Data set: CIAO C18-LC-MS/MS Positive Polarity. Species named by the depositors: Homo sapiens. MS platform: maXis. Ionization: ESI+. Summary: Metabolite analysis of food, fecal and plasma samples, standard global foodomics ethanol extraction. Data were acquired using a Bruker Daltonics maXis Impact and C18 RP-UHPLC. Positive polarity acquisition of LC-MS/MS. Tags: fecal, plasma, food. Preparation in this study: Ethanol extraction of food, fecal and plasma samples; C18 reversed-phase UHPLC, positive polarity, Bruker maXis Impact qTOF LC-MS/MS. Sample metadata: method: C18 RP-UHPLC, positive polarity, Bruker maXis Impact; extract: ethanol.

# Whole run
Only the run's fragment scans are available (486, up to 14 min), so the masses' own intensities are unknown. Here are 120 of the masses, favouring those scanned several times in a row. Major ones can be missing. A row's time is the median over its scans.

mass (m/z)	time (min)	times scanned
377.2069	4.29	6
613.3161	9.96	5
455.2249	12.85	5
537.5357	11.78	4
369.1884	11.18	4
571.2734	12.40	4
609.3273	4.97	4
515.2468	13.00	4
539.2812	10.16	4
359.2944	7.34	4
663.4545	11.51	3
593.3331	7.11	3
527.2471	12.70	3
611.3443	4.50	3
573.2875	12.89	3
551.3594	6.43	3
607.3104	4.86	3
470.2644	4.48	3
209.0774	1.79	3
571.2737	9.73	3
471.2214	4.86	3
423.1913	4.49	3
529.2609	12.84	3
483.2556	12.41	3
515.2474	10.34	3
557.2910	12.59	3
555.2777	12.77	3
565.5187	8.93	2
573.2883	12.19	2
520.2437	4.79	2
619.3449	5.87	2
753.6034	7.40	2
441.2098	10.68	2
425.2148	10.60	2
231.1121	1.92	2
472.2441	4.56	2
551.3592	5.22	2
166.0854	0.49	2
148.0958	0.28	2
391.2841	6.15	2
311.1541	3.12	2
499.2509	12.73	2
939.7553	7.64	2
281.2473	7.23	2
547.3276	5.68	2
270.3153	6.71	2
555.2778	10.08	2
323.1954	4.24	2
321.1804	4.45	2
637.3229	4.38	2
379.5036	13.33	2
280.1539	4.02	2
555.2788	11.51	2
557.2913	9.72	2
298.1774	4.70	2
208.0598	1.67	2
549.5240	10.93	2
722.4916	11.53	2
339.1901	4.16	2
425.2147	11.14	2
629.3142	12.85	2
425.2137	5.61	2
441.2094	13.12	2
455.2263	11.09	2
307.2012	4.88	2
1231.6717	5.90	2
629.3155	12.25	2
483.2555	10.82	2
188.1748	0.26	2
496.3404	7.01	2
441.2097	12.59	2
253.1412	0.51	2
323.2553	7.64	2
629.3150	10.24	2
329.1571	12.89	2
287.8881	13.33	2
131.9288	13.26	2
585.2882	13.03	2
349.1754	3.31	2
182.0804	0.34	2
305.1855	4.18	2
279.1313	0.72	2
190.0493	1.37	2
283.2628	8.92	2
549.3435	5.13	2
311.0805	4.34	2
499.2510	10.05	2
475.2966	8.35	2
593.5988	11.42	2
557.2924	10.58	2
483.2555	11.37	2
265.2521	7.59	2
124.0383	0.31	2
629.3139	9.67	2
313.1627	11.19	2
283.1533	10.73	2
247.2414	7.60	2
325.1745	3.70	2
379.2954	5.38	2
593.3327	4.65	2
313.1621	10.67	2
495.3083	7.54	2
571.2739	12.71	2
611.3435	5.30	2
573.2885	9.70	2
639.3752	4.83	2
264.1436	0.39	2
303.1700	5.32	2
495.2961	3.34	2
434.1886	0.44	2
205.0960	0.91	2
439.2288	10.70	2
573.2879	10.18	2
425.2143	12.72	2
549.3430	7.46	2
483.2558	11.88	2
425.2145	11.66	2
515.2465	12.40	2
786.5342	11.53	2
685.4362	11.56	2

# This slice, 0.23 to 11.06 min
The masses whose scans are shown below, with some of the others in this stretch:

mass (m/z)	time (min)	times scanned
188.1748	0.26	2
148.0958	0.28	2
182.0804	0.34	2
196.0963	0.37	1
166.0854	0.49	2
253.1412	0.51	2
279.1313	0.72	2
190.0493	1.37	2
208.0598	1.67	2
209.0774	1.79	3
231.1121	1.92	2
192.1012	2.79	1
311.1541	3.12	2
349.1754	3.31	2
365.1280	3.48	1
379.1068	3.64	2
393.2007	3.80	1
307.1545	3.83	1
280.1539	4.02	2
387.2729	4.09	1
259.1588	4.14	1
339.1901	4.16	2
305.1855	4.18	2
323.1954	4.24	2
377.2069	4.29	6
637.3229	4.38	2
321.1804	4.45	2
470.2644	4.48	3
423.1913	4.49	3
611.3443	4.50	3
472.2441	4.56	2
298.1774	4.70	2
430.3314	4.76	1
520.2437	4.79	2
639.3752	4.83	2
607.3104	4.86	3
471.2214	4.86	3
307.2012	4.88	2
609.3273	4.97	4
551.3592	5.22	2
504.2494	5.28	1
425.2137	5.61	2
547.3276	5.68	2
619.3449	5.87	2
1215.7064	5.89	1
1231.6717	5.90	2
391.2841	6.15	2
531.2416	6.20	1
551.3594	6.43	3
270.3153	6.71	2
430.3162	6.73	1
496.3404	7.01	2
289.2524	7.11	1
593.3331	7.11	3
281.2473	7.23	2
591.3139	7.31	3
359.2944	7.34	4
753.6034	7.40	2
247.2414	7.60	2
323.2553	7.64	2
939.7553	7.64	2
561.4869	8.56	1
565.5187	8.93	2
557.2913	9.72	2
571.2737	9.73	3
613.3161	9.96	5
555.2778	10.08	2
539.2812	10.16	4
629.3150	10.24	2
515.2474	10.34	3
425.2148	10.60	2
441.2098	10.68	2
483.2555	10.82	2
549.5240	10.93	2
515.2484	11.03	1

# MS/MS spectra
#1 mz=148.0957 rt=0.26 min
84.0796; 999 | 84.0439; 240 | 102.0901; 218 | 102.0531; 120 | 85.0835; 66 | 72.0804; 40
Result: Ion formula C6H14NO3+; adduct and structure open. Confidence 0.92.
Peaks:
  m/z 72.0804 C4H10N+ (loss of C2H4O3)
  m/z 84.0439 C4H6NO+
  m/z 84.0796 C5H10N+ (loss of CH2O2 + H2O)
  m/z 102.0901 C5H12NO+ (loss of CH2O2)

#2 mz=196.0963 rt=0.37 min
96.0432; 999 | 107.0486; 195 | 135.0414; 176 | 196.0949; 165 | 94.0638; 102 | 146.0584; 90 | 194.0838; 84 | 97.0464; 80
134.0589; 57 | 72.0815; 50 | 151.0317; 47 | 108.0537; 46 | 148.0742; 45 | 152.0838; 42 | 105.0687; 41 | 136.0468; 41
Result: Ion formula C10H14NO3+; adduct and structure open. Confidence 0.99.
Peaks:
  m/z 94.0638 C6H8N+ (loss of C4H6O3)
  m/z 96.0432 C5H6NO+ (loss of C5H8O2)
  m/z 105.0687 C8H9+ (loss of C2H5NO3)
  m/z 107.0486 C7H7O+ (loss of C3H7NO2)
  m/z 134.0589 C8H8NO+ (loss of C2H6O2)
  m/z 146.0584 C9H8NO+
  m/z 148.0742 C9H10NO+ (loss of CH4O2)
  m/z 196.0949 C10H14NO3+ (precursor)

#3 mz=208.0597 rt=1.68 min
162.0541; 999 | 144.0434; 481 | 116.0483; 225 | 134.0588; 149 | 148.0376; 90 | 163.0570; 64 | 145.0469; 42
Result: Ion C10H10NO4+, likely [M+H]+ of C10H9NO4; structure open. Confidence 1.00.
Structure candidates for C10H9NO4 [M+H]+, most likely first:
  2-(7-hydroxy-2-oxo-1,3-dihydroindol-3-yl)acetic acid, O=C(O)CC1C(=O)Nc2c(O)cccc21 14%
  2-(6-hydroxy-2-oxo-1,3-dihydroindol-3-yl)acetic acid, O=C(O)CC1C(=O)Nc2cc(O)ccc21 5%
  2-(5-hydroxy-2-oxo-1,3-dihydroindol-3-yl)acetic acid, O=C(O)CC1C(=O)Nc2ccc(O)cc21 (in silico) 3%
  none of these 78%
Peaks:
  m/z 116.0483 C8H6N+ (loss of C2H4O4)
  m/z 134.0588 C8H8NO+ (loss of C2H2O3)
  m/z 144.0434 C9H6NO+ (loss of CH2O2 + H2O)
  m/z 148.0376 C8H6NO2+ (loss of C2H4O2)
  m/z 162.0541 C9H8NO2+ (loss of CH2O2)

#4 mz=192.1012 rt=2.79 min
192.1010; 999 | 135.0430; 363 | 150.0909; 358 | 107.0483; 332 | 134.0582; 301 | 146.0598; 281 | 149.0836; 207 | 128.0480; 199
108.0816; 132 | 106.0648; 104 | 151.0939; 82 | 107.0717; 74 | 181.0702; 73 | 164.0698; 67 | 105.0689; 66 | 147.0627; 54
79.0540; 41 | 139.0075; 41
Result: Ion formula C11H14NO2+; adduct and structure open. Confidence 1.00.
Peaks:
  m/z 79.0540 C6H7+ (loss of C5H7NO2)
  m/z 105.0689 C8H9+ (loss of C3H5NO2)
  m/z 106.0648 C7H8N+ (loss of C4H6O2)
  m/z 107.0483 C7H7O+ (loss of C4H7NO)
  m/z 107.0717 C7H9N+•
  m/z 128.0480 C9H6N+
  m/z 135.0430 C8H7O2+ (loss of C3H7N)
  m/z 146.0598 C9H8NO+ (loss of C2H6O)
  m/z 150.0909 C9H12NO+ (loss of C2H2O)
  m/z 164.0698 C9H10NO2+ (loss of C2H4)
  m/z 192.1010 C11H14NO2+ (precursor)

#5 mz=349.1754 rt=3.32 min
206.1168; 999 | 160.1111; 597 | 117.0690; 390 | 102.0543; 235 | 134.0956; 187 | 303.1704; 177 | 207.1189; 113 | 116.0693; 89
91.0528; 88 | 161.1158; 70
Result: Putatively Enalaprilat (C18H24N2O5, [M+H]+): CC(NC(CCc1ccccc1)C(=O)O)C(=O)N1CCCC1C(=O)O The spectrum does not separate it from CC(NC(CCc1ccccc1)C(=O)O)C(=O)C1CCCN1C(=O)O.
Peaks:
  m/z 91.0528 C7H7+
  m/z 102.0543 C4H8NO2+
  m/z 116.0693 C5H10NO2+
  m/z 117.0690 C9H9+
  m/z 134.0956 C9H12N+
  m/z 160.1111 C11H14N+ (loss of C7H11NO5)
  m/z 206.1168 C12H16NO2+ (loss of C6H9NO3)

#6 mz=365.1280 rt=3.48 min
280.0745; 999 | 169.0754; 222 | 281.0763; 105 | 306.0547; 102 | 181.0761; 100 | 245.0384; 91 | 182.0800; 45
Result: [M+H]+, C16H20N4O4S, CC(C)NC(=O)NS(=O)(=O)c1cnccc1Nc1cccc(CO)c1, Hydroxytorasemide [level 2].
Peaks:
  m/z 169.0754 C11H9N2+ (loss of C5H12N2O4S)

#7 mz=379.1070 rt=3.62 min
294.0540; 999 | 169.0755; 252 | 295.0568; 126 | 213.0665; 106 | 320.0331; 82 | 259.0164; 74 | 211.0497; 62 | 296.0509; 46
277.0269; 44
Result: Neutral formula C16H18N4O5S ([M+H]+); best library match Torasemidecarboxylic acid, SMILES CC(C)NC(=O)NS(=O)(=O)c1cnccc1Nc1cccc(C(=O)O)c1.
Peaks:
  m/z 169.0755 C11H9N2+
  m/z 259.0164 C12H7N2O3S+ (loss of C4H12N2O2)
  m/z 277.0269 C12H9N2O4S+ from *S(=O)(=O)c1cnccc1Nc1cccc(C(=O)O)c1

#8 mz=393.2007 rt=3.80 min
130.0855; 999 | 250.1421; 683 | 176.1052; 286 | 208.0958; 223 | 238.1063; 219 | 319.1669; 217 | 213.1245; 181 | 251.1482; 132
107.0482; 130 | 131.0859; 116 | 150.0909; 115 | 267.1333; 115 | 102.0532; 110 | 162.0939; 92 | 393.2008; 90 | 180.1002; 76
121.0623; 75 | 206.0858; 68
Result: Ion C20H29N2O6+, likely [M+H]+ of C20H28N2O6; structure open. Confidence 0.78.
Structure candidates for C20H28N2O6 [M+H]+, most likely first:
  CCOC(=O)C(CCc1cccc(O)c1)NC(C)C(=O)N1CCCC1C(=O)O (in silico) 11%
  CCOC(=O)C(NC(C)C(=O)N1CCCC1C(=O)O)C(O)Cc1ccccc1 (in silico) 4%
  CCOC(=O)C(COCc1ccccc1)NC(C)C(=O)N1CCCC1C(=O)O 3%
  none of these 82%
Peaks:
  m/z 107.0482 C7H7O+
  m/z 130.0855 C6H12NO2+
  m/z 150.0909 C9H12NO+
  m/z 176.1052 C11H14NO+
  m/z 180.1002 C10H14NO2+
  m/z 208.0958 C11H14NO3+ (loss of C9H15NO3)
  m/z 238.1063 C12H16NO4+ (loss of C8H13NO2)
  m/z 250.1421 C14H20NO3+ (loss of C6H9NO3)
  m/z 267.1333 C13H19N2O4+ (loss of C7H10O2)

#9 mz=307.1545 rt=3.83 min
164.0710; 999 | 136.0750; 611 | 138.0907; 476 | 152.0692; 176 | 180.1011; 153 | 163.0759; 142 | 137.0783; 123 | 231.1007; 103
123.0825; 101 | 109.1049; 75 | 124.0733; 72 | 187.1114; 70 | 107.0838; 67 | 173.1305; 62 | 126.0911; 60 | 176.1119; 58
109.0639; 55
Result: By mass alone: 136.0750 C8H10NO+, 126.0911 C7H12NO+, 109.0639 C7H9O+. Often a marker: 136.0750 (tyrosine immonium); isomers are possible.

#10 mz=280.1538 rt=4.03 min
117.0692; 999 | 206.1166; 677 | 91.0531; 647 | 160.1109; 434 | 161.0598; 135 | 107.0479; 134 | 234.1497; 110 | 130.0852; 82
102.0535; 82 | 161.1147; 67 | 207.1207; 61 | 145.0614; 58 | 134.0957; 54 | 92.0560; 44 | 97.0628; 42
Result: Ion formula C15H22NO4+; adduct and structure open. Confidence 1.00. Class: Carboxylic acids and derivatives.
Peaks:
  m/z 91.0531 C7H7+ (loss of C8H15NO4)
  m/z 102.0535 C4H8NO2+ (loss of C11H14O2)
  m/z 107.0479 C7H7O+ (loss of C8H15NO3)
  m/z 117.0692 C9H9+ (loss of C6H13NO4)
  m/z 130.0852 C6H12NO2+ (loss of C9H10O2)
  m/z 134.0957 C9H12N+ (loss of C6H10O4)
  m/z 160.1109 C11H14N+ (loss of C4H8O4)
  m/z 206.1166 C12H16NO2+ (loss of C3H6O2)

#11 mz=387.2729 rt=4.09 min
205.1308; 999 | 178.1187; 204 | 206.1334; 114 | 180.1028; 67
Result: Ion formula C20H36N4NaO2+; adduct and structure open. Confidence 0.98.
Peaks:
  m/z 178.1187 C9H17NNaO+
  m/z 205.1308 C10H18N2NaO+ (loss of C10H18N2O)

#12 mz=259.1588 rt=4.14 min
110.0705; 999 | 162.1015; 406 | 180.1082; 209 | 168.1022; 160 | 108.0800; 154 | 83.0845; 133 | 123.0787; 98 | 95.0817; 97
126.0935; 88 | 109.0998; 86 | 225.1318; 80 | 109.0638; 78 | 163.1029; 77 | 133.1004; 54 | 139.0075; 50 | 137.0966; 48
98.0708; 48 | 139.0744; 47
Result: By mass alone: 110.0705 C5H8N3+, 108.0800 C7H10N+. Often a marker: 110.0705 (histidine immonium); isomers are possible.

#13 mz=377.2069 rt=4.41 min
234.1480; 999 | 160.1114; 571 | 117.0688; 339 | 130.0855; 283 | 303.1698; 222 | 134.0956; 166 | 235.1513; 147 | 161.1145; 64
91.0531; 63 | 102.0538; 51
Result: C20H28N2O5, seen as [M+H]+. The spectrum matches Enalapril, C(Cc1ccccc1)C(NC(C)C(=O)N1CCCC1C(=O)O)C(=O)OCC (MSI level 2).
Peaks:
  m/z 91.0531 C7H7+ benzyl/tropylium
  m/z 102.0538 C4H8NO2+
  m/z 117.0688 C9H9+
  m/z 130.0855 C6H12NO2+
  m/z 134.0956 C9H12N+
  m/z 160.1114 C11H14N+
  m/z 234.1480 C14H20NO2+ from *C(C)NC(CCc1ccccc1)C(=O)OCC

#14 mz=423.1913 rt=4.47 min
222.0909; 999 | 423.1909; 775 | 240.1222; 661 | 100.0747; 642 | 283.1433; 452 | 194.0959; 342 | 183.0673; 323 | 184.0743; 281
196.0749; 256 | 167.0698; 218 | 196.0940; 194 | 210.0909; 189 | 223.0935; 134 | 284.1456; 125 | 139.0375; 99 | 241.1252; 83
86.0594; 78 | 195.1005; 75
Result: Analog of Carvedilol (COc1ccccc1OCCNCC(O)COc1cccc2[nH]c3ccccc3c12); mass difference +15.9949, +O. Likely C24H26N2O5, observed as [M+H]+. The link is tentative.
Peaks:
  m/z 86.0594 C4H8NO+
  m/z 100.0747 C5H10NO+
  m/z 139.0375 C7H7O3+
  m/z 167.0698 C9H11O3+
  m/z 183.0673 C12H9NO+•
  m/z 194.0959 C14H12N+
  m/z 196.0749 C13H10NO+
  m/z 210.0909 C14H12NO+
  m/z 222.0909 C15H12NO+
  m/z 240.1222 C12H18NO4+ (loss of C12H9NO)
  m/z 283.1433 C17H19N2O2+ (loss of C7H8O3)
  m/z 423.1909 C24H27N2O5+ (precursor)

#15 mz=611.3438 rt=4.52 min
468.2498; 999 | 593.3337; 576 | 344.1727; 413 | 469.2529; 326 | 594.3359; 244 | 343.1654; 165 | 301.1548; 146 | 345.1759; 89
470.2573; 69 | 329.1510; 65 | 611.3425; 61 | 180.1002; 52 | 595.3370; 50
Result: Ion C33H47N4O7+, likely [M+H]+ of C33H46N4O7; structure open. Confidence 0.99.
Structure candidates for C33H46N4O7 [M+H]+, most likely first:
  CCC1C(C=C2NC(Cc3[nH]c(CC4NC(=O)C(C(C)O)=C4C)c(C)c3CCC(=O)O)=C(CCC(=O)O)C2C)NC(=O)C1C 6%
  CC=C1C(O)NC(Cc2[nH]c(C=c3[nH]c(=C(O)C4NC(=O)C(C)C4CC)c(C)c3CCC(=O)O)c(CCC(=O)O)c2C)C1C 6%
  none of these 88%
Peaks:
  m/z 180.1002 C10H14NO2+
  m/z 301.1548 C20H19N3+•
  m/z 329.1510 C23H21O2+
  m/z 343.1654 C22H21N3O+•
  m/z 344.1727 C22H22N3O+
  m/z 468.2498 C31H34NO3+
  m/z 611.3425 C33H47N4O7+ (precursor)

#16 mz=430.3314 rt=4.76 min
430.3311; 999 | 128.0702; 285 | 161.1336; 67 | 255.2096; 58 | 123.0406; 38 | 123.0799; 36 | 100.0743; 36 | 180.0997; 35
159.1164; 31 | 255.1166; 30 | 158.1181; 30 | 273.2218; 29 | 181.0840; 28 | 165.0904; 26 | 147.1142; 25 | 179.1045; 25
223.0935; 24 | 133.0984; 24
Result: Ion formula C27H44NO3+; adduct and structure open. Confidence 0.96.
Peaks:
  m/z 100.0743 C5H10NO+
  m/z 128.0702 C6H10NO2+
  m/z 159.1164 C12H15+
  m/z 165.0904 C10H13O2+
  m/z 255.2096 C19H27+ (loss of C8H17NO3)
  m/z 430.3311 C27H44NO3+ (precursor)

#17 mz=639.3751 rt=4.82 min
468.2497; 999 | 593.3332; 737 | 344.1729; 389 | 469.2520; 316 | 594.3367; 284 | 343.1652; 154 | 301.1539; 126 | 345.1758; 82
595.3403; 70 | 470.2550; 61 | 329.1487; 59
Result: Ion C35H51N4O7+, likely [M+H]+ of C35H50N4O7; structure open. Confidence 0.93. Class: Tetrapyrroles and derivatives.
Peaks:
  m/z 301.1539 C17H21N2O3+
  m/z 329.1487 C18H21N2O4+
  m/z 343.1652 C22H21N3O+•
  m/z 344.1729 C22H22N3O+
  m/z 468.2497 C28H36O6+•

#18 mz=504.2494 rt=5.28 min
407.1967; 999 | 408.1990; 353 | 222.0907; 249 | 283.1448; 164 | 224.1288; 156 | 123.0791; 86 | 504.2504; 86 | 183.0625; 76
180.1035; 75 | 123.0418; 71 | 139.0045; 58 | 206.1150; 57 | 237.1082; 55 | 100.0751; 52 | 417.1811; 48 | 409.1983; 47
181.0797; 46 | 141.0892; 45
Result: Ion C29H34N3O5+, likely [M+H]+ of C29H33N3O5; structure open. Confidence 0.94.
Structure candidates for C29H33N3O5 [M+H]+, most likely first:
  COc1ccccc1OCCNCC(COc1cccc2[nH]c3ccccc3c12)OC(=O)C1CCCN1 (in silico) 9%
  COc1ccccc1OCCN(CC(O)COc1cccc2[nH]c3ccccc3c12)C(=O)C1CCCN1 (in silico) 8%
  none of these 83%
Peaks:
  m/z 100.0751 C5H10NO+
  m/z 222.0907 C15H12NO+
  m/z 224.1288 C15H16N2+•
  m/z 407.1967 C27H25N3O+•
  m/z 504.2504 C29H34N3O5+ (precursor)

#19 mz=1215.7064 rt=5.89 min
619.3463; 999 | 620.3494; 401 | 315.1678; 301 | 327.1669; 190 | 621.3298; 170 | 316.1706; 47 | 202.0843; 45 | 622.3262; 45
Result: Ion formula probably C66H96N8NaO12+. Much of the strong signal is not assigned to this ion.

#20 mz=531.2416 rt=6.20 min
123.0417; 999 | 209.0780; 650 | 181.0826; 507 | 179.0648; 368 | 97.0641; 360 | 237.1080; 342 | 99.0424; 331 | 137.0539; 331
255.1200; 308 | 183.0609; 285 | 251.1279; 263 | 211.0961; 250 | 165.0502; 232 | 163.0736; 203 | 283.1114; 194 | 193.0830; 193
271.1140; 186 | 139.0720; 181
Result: By mass alone: 97.0641 C6H9O+.

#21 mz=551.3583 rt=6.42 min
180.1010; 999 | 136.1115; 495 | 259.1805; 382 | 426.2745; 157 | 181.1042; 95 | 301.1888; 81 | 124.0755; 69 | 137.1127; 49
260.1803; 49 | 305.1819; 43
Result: By mass alone: 136.1115 C9H14N+, 124.0755 C7H10NO+.

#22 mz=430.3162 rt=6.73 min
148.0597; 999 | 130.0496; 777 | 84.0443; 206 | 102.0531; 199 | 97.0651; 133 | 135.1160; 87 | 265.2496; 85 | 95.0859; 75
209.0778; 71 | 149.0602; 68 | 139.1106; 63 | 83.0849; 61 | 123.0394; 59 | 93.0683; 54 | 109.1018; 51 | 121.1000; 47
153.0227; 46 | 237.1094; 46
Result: [M+H]+ of C23H43NO6; a weak lead is 2-(12-hydroxyoctadecanoylamino)pentanedioic acid, CCCCCCC(O)CCCCCCCCCCC(=O)NC(CCC(=O)O)C(=O)O or something close to it. Confidence 0.52.
Structure candidates for C23H43NO6 [M+H]+, most likely first:
  2-(12-hydroxyoctadecanoylamino)pentanedioic acid, CCCCCCC(O)CCCCCCCCCCC(=O)NC(CCC(=O)O)C(=O)O 33%
  3-hydroxyoctadecanoyl glutamic acid, CCCCCCCCCCCCCCCC(O)CC(=O)NC(CCC(=O)O)C(=O)O (in silico) 6%
  none of these 61%
Peaks:
  m/z 83.0849 C6H11+
  m/z 84.0443 C4H6NO+
  m/z 95.0859 C7H11+
  m/z 97.0651 C6H9O+
  m/z 121.1000 C9H13+
  m/z 130.0496 C5H8NO3+
  m/z 135.1160 C10H15+
  m/z 139.1106 C9H15O+
  m/z 148.0597 C5H10NO4+

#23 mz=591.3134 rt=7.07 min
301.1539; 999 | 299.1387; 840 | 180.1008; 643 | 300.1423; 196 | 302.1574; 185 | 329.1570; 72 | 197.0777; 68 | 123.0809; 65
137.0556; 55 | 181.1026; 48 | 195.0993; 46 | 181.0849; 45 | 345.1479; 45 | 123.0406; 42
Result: No annotation.

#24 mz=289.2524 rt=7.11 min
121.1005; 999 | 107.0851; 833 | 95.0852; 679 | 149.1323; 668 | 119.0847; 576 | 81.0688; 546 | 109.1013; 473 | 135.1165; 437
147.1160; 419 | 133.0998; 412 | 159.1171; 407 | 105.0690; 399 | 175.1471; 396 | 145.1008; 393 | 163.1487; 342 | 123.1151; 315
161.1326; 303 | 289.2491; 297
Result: Ion formula C20H33O+; adduct and structure open. Confidence 1.00.
Peaks:
  m/z 81.0688 C6H9+
  m/z 95.0852 C7H11+ (loss of C13H22O)
  m/z 105.0690 C8H9+ (loss of C12H24O)
  m/z 107.0851 C8H11+ (loss of C12H22O)
  m/z 109.1013 C8H13+ (loss of C12H20O)
  m/z 119.0847 C9H11+ (loss of C11H22O)
  m/z 121.1005 C9H13+ (loss of C11H20O)
  m/z 123.1151 C9H15+ (loss of C11H18O)
  m/z 133.0998 C10H13+ (loss of C10H20O)
  m/z 135.1165 C10H15+ (loss of C10H18O)
  m/z 145.1008 C11H13+ (loss of C9H20O)
  m/z 147.1160 C11H15+ (loss of C9H18O)
  m/z 149.1323 C11H17+ (loss of C9H16O)
  m/z 175.1471 C13H19+ (loss of C7H14O)
  m/z 289.2491 C20H33O+ (precursor)

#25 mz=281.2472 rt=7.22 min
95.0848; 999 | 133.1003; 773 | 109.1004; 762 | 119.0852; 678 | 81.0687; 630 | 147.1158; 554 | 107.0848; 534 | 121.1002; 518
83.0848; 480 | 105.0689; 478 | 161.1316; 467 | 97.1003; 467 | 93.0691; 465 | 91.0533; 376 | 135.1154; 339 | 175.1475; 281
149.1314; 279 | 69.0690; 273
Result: Ion formula C18H33O2+; adduct and structure open. Confidence 1.00. Class: Fatty Acyls.
Peaks:
  m/z 69.0690 C5H9+
  m/z 81.0687 C6H9+
  m/z 83.0848 C6H11+ (loss of C12H22O2)
  m/z 91.0533 C7H7+
  m/z 93.0691 C7H9+ (loss of C11H24O2)
  m/z 95.0848 C7H11+ (loss of C11H22O2)
  m/z 97.1003 C7H13+ (loss of C11H20O2)
  m/z 105.0689 C8H9+
  m/z 107.0848 C8H11+ (loss of C10H22O2)
  m/z 109.1004 C8H13+ (loss of C10H20O2)
  m/z 119.0852 C9H11+
  m/z 121.1002 C9H13+ (loss of C9H20O2)
  m/z 133.1003 C10H13+
  m/z 135.1154 C10H15+ (loss of C8H18O2)
  m/z 147.1158 C11H15+
  m/z 149.1314 C11H17+ (loss of C7H16O2)

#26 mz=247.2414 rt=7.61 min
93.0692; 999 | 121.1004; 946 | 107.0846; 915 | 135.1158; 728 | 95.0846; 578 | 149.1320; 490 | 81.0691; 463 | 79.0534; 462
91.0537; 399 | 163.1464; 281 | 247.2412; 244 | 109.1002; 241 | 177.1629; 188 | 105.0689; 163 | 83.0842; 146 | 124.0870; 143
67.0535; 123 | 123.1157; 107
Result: Ion formula C18H31+; adduct and structure open. Confidence 1.00.
Peaks:
  m/z 67.0535 C5H7+ (loss of C13H24)
  m/z 79.0534 C6H7+ (loss of C12H24)
  m/z 81.0691 C6H9+ (loss of C12H22)
  m/z 83.0842 C6H11+ (loss of C12H20)
  m/z 91.0537 C7H7+ (loss of C11H24)
  m/z 93.0692 C7H9+ (loss of C11H22)
  m/z 95.0846 C7H11+ (loss of C11H20)
  m/z 105.0689 C8H9+ (loss of C10H22)
  m/z 107.0846 C8H11+ (loss of C10H20)
  m/z 109.1002 C8H13+ (loss of C10H18)
  m/z 121.1004 C9H13+ (loss of C9H18)
  m/z 123.1157 C9H15+ (loss of C9H16)
  m/z 135.1158 C10H15+ (loss of C8H16)
  m/z 149.1320 C11H17+ (loss of C7H14)
  m/z 163.1464 C12H19+ (loss of C6H12)
  m/z 177.1629 C13H21+ (loss of C5H10)
  m/z 247.2412 C18H31+ (precursor)

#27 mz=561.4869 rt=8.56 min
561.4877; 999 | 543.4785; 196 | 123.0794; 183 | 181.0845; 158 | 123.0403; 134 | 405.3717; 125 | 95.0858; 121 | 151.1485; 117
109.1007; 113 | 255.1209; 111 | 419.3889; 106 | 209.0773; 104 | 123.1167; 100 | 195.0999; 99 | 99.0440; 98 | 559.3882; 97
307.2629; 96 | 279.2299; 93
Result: Ion formula probably C36H65O4+.

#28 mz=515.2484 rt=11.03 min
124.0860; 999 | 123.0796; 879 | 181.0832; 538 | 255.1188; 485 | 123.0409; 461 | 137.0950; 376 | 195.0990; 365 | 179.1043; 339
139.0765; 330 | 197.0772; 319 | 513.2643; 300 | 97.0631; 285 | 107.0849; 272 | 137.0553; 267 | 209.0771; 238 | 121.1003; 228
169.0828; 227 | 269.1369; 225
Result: By mass alone: 137.0950 C9H13O+, 124.0860 C6H10N3+, 121.1003 C9H13+, 107.0849 C8H11+.

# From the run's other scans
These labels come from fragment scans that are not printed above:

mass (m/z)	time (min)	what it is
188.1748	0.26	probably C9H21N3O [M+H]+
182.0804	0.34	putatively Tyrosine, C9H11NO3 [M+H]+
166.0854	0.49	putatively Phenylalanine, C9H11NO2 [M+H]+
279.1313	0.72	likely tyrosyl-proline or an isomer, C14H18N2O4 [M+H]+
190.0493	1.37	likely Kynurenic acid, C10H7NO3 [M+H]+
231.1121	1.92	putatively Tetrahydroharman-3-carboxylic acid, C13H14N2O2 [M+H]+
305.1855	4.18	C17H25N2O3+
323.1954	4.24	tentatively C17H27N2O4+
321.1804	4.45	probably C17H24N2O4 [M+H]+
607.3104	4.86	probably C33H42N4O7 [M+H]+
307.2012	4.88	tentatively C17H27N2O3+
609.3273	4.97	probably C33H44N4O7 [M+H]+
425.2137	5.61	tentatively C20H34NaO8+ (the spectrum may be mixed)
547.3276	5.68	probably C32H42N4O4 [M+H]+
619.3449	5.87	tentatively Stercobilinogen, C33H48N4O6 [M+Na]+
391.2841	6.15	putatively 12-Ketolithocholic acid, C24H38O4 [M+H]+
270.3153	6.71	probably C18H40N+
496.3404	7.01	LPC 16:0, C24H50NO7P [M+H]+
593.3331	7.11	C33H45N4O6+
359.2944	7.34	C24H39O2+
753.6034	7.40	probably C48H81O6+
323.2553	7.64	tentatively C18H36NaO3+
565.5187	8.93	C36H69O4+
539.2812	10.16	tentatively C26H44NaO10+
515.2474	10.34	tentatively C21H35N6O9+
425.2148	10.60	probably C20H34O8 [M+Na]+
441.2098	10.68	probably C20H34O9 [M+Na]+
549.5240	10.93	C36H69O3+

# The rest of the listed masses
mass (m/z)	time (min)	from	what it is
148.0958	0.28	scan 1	C6H14NO3+
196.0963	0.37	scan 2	C10H14NO3+
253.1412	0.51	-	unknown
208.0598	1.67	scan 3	probably C10H9NO4 [M+H]+
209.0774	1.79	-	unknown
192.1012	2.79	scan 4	C11H14NO2+
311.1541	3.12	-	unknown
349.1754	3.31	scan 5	putatively Enalaprilat or an isomer, C18H24N2O5 [M+H]+
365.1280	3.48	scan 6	putatively Hydroxytorasemide, C16H20N4O4S [M+H]+
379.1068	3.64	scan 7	putatively Torasemidecarboxylic acid, C16H18N4O5S [M+H]+
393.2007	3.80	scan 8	probably C20H28N2O6 [M+H]+
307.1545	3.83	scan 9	unknown
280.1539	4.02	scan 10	C15H22NO4+
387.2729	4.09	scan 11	C20H36N4NaO2+
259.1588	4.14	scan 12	unknown
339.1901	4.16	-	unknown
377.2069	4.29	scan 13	putatively Enalapril, C20H28N2O5 [M+H]+
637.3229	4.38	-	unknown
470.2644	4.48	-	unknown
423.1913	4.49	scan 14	probably C24H26N2O5 [M+H]+
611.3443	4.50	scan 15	probably C33H46N4O7 [M+H]+
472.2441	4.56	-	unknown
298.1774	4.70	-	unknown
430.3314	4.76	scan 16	C27H44NO3+
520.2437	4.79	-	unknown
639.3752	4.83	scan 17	probably C35H50N4O7 [M+H]+
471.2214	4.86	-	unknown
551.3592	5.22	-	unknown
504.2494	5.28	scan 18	probably C29H33N3O5 [M+H]+
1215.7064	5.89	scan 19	tentatively C66H96N8NaO12+ (the spectrum may be mixed)
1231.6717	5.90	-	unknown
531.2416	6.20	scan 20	unknown
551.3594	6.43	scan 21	unknown
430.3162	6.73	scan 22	tentatively 2-(12-hydroxyoctadecanoylamino)pentanedioic acid or an isomer, C23H43NO6 [M+H]+
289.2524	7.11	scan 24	C20H33O+
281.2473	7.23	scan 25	C18H33O2+
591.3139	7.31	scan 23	unknown
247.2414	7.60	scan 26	C18H31+
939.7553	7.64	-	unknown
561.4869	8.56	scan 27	tentatively C36H65O4+
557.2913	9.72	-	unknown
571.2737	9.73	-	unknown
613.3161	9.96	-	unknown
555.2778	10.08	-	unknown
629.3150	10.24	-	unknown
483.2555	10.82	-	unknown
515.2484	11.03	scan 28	unknown